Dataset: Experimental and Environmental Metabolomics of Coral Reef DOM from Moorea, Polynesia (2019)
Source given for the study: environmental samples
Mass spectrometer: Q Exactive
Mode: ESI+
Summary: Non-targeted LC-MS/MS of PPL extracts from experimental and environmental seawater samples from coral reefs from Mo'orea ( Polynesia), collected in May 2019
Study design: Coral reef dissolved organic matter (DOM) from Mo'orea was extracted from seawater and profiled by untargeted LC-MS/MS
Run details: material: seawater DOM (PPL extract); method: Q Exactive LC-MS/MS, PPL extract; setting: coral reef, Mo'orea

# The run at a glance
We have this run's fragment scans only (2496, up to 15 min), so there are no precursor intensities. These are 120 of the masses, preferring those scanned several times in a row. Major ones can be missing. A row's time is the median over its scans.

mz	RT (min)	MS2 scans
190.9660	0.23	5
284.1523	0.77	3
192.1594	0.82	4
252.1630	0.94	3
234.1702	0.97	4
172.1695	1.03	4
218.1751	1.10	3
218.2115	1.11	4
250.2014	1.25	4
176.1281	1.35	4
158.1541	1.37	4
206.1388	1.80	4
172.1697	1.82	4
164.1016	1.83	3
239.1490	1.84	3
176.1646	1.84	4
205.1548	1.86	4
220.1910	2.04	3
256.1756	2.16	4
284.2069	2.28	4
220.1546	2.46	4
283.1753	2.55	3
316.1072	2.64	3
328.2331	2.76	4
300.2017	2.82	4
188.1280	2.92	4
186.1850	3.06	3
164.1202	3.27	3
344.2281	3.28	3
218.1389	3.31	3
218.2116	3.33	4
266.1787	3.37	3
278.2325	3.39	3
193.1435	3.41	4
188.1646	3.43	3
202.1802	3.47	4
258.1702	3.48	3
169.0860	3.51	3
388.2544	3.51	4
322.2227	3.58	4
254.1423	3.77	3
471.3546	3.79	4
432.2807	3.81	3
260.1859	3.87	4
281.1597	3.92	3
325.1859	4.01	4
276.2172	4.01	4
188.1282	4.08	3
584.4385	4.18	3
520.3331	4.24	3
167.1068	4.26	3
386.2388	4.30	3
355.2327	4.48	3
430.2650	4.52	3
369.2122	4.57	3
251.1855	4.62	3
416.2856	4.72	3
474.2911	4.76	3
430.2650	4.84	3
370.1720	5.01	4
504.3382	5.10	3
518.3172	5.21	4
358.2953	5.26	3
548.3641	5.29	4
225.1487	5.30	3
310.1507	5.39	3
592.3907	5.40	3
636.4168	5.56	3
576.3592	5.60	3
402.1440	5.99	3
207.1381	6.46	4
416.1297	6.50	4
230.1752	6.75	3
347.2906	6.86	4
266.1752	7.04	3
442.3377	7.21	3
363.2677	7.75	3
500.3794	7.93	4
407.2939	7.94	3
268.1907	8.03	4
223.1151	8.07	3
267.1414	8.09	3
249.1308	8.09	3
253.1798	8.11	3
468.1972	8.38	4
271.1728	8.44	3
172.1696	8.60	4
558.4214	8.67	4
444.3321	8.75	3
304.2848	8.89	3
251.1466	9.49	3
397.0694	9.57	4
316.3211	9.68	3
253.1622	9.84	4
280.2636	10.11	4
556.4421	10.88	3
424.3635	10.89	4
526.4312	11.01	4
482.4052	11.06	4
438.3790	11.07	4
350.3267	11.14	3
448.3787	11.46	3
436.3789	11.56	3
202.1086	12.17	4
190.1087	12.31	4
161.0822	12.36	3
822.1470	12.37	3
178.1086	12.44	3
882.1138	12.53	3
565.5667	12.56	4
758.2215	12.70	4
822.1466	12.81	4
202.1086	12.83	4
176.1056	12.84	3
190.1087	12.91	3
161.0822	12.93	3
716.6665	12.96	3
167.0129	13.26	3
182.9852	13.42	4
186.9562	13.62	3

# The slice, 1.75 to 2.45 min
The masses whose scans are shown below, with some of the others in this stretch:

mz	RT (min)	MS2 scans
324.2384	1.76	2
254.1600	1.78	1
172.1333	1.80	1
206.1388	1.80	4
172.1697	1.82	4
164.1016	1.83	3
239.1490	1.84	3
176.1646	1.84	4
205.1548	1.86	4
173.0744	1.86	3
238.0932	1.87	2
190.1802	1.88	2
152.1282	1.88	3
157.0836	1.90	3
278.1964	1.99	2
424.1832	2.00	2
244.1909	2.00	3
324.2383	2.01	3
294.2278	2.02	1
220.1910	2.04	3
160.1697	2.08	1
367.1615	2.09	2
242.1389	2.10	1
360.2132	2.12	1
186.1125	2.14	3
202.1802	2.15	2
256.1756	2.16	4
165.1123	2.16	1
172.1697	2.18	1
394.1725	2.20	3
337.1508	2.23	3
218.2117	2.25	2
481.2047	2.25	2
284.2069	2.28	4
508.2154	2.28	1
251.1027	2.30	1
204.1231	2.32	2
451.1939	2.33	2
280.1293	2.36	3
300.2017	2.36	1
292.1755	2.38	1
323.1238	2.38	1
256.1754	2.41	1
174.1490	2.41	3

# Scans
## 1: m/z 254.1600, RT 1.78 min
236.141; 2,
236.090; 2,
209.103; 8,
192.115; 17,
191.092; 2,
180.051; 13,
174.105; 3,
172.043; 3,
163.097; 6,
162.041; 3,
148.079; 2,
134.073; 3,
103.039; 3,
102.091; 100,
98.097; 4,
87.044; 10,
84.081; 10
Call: Ion formula C10H24NO6+; adduct and structure open.

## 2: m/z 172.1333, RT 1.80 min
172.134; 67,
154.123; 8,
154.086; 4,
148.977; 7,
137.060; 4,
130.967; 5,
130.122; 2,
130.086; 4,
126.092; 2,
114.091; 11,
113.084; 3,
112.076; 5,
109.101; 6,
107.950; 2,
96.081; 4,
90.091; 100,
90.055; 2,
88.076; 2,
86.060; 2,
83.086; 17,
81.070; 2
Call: Ion formula C9H18NO2+; adduct and structure open.

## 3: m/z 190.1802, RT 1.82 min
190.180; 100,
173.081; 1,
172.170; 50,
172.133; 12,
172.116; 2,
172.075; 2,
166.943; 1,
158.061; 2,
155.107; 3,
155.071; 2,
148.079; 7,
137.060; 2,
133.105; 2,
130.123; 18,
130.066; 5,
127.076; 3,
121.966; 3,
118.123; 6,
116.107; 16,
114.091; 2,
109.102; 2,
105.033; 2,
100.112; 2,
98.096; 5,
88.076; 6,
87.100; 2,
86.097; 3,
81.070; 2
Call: Ion formula C10H24NO2+; adduct and structure open.

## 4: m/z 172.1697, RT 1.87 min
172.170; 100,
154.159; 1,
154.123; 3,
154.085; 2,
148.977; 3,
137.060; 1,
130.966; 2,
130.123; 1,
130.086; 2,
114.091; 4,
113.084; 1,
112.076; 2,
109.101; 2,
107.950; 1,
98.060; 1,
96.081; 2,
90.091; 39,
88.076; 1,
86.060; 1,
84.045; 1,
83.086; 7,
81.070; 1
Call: Ion formula C10H22NO+; adduct and structure open.

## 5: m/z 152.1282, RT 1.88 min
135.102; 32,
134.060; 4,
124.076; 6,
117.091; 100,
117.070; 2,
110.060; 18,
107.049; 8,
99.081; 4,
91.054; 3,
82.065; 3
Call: Likely formula C6H14O3 ([M+NH4]+, ion C6H18NO3+).
Ranked candidates for C6H14O3 [M+NH4]+:
  Trimethylolpropane, CCC(CO)(CO)CO (0.25)
  1,1'-oxydi-2-propanol, CC(O)COCC(C)O (0.13)
  3-(3-hydroxypropoxy)propan-1-ol, OCCCOCCCO (0.03)
  something else (0.59)

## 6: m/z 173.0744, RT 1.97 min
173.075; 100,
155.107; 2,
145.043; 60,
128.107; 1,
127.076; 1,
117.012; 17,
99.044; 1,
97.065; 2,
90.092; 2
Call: Fragments: 145.043 C5H9N2OS+, 117.012 C3H5N2OS+. Ion formula C7H13N2OS+; adduct and structure open.

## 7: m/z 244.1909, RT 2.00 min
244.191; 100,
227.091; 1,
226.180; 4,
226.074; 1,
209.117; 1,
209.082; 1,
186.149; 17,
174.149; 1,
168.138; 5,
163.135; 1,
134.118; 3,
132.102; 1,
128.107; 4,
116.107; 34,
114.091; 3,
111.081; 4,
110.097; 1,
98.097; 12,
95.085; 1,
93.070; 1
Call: Ion formula C13H26NO3+; adduct and structure open.

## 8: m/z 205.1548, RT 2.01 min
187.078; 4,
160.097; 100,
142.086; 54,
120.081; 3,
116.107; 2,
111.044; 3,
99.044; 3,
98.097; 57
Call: Assigned ions: 160.097 C7H14NO3+, 142.086 C7H12NO2+, 98.097 C6H12N+. Ion formula C9H21N2O3+; adduct and structure open.

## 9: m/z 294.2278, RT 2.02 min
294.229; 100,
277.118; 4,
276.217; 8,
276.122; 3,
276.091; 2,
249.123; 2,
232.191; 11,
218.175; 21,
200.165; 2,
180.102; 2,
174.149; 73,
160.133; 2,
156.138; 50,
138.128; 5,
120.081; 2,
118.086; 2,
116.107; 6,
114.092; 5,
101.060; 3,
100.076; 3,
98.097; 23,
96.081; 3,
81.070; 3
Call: Assigned ions: 174.149 C9H20NO2+, 156.138 C9H18NO+. Ion formula C14H32NO5+; adduct and structure open.

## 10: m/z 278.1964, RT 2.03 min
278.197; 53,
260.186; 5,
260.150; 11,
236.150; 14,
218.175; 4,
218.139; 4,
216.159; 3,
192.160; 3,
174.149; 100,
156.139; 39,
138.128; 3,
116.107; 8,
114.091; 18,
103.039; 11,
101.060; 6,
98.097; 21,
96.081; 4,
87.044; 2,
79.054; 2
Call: Ion formula C13H28NO5+; adduct and structure open. Likely class: Carboxylic acids and derivatives.

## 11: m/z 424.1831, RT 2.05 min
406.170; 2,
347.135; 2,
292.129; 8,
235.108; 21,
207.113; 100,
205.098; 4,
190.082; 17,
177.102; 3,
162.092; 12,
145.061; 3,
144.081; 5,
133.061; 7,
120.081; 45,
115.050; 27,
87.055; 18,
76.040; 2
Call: Assigned product ions: 235.108 C12H15N2O3+, 207.113 C11H15N2O2+, 190.082 C6H12N3O4+, 120.081 C8H10N+, 115.050 C4H7N2O2+, 87.055 C3H7N2O+. Likely formula C18H25N5O7 ([M+H]+, ion C18H26N5O7+). Likely class: Polypeptides.
Ranked candidates for C18H25N5O7 [M+H]+:
  NC(CO)C(=O)NC(Cc1ccccc1)C(=O)NCC(=O)NCC(=O)NCC(=O)O (in silico) (0.17)
  something else (0.83)

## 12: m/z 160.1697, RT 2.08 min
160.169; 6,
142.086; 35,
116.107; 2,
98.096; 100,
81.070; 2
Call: Likely formula C9H21NO ([M+H]+, ion C9H22NO+). Likely class: Organonitrogen compounds.

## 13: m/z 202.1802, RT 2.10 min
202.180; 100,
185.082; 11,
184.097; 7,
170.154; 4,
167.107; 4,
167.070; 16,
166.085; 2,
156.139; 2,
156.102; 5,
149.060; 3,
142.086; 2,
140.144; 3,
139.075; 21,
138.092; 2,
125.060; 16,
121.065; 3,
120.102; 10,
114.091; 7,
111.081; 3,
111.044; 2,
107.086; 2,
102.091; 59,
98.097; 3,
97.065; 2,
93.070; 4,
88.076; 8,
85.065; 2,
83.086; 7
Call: Ion formula C11H24NO2+; adduct and structure open.

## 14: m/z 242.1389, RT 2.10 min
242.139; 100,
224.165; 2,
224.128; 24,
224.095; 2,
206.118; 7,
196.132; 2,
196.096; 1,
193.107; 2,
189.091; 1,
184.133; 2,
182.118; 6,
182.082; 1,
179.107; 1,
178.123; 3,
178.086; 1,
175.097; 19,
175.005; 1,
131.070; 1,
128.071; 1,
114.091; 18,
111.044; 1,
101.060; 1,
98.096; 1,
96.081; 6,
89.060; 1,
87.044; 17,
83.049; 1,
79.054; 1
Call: Ion formula C12H20NO4+; adduct and structure open.

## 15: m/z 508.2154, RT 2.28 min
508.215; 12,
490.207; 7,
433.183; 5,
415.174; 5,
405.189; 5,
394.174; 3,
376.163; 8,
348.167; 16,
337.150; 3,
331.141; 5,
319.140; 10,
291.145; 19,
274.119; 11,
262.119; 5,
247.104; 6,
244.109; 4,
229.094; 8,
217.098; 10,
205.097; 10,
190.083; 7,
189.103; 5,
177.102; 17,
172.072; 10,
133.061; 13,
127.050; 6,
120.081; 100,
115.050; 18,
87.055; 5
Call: Peaks explained: 348.167 C16H22N5O4+, 291.145 C14H19N4O3+, 177.102 C10H13N2O+, 133.061 C4H9N2O3+, 120.081 C8H10N+, 115.050 C4H7N2O2+. Likely formula C21H29N7O8 ([M+H]+, ion C21H30N7O8+). Likely class: Polypeptides.
Ranked candidates for C21H29N7O8 [M+H]+:
  NCC(=O)NCC(=O)NCC(=O)NC(Cc1ccccc1)C(=O)NCC(=O)NCC(=O)NCC(=O)O (in silico) (0.07)
  NCC(=O)NCC(=O)NC(Cc1ccccc1)C(=O)NCC(=O)NCC(=O)NCC(=O)NCC(=O)O (in silico) (0.03)
  something else (0.90)

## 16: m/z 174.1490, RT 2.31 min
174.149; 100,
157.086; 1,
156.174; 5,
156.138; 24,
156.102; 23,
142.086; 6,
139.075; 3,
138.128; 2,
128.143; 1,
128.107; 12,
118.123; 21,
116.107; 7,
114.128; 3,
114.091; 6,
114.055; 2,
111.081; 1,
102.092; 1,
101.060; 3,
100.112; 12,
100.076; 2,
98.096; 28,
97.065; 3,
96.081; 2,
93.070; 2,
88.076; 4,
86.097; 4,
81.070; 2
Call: Mass differences fit H2O to 156.138, C2H6O to 128.107, C2H4O2 to 114.128. Likely formula C9H19NO2 ([M+H]+, ion C9H20NO2+).

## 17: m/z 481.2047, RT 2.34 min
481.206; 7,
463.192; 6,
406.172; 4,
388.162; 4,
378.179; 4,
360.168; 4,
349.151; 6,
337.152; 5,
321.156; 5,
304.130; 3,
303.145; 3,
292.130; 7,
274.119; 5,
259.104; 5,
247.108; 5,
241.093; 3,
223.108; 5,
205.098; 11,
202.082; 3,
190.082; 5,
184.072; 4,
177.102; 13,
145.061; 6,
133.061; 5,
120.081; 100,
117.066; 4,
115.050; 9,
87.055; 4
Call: Fragments: 177.102 C10H13N2O+, 120.081 C8H10N+. Likely formula C20H28N6O8 ([M+H]+, ion C20H29N6O8+). Likely class: Polypeptides.

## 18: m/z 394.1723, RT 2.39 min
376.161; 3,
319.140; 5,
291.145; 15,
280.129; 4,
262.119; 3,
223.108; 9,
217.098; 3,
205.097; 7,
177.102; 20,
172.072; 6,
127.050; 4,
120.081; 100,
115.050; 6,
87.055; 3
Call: Likely formula C17H23N5O6 ([M+H]+, ion C17H24N5O6+). Likely class: Polypeptides.
Ranked candidates for C17H23N5O6 [M+H]+:
  NCC(=O)NCC(=O)NCC(=O)NC(Cc1ccccc1)C(=O)NCC(=O)O (in silico) (0.22)
  something else (0.78)

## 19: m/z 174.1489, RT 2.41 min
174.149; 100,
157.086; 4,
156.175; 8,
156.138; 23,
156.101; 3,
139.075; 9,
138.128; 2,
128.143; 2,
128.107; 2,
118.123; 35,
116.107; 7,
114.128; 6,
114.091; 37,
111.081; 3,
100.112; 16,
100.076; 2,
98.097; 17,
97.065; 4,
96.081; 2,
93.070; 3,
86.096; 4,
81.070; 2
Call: Assigned ions: 156.138 C9H18NO+, 118.123 C6H16NO+, 116.107 C6H14NO+, 114.091 C6H12NO+, 100.112 C6H14N+, 98.097 C6H12N+. Ion formula C9H20NO2+; adduct and structure open.

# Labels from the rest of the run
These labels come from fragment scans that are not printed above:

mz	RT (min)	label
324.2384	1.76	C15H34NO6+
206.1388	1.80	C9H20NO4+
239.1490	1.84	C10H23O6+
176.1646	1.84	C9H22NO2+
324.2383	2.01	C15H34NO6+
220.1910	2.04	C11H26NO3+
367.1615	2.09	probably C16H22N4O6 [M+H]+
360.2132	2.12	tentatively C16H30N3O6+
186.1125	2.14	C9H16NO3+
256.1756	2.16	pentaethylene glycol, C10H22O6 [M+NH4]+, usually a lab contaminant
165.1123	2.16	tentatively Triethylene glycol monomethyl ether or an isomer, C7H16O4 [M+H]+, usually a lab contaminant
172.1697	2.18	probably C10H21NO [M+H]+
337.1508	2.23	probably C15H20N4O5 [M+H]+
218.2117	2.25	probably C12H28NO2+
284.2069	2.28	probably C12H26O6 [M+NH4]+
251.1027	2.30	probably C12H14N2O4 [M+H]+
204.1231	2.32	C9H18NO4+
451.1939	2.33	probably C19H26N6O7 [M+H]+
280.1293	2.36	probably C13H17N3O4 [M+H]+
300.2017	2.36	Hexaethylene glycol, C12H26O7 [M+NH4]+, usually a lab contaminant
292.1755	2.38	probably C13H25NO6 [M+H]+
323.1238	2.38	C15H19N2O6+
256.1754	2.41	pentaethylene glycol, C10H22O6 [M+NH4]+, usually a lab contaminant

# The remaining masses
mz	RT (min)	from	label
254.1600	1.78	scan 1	C10H24NO6+
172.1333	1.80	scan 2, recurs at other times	C9H18NO2+ (perhaps background, or a peak's tail)
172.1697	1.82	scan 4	C10H22NO+
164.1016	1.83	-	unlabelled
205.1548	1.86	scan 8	C9H21N2O3+
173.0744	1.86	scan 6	C7H13N2OS+
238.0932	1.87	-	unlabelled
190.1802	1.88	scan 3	C10H24NO2+
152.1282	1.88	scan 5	probably C6H14O3 [M+NH4]+
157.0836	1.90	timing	probably [M+Na]+ of the molecule that gives 152.1282 (C6H14O3)
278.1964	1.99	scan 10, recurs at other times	C13H28NO5+ (perhaps background, or a peak's tail)
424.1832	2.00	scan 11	probably C18H25N5O7 [M+H]+
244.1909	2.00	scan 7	C13H26NO3+
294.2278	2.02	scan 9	C14H32NO5+
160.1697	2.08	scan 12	probably C9H21NO [M+H]+
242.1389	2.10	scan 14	C12H20NO4+
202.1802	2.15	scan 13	C11H24NO2+
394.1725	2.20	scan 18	probably C17H23N5O6 [M+H]+
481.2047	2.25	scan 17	probably C20H28N6O8 [M+H]+
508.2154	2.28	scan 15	probably C21H29N7O8 [M+H]+
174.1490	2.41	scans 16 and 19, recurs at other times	probably C9H19NO2 [M+H]+ (perhaps background, or a peak's tail)

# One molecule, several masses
- At 1.88 min, 2 masses probably come from one molecule, C6H14O3: 152.1282 [M+NH4]+ and 157.0836 [M+Na]+.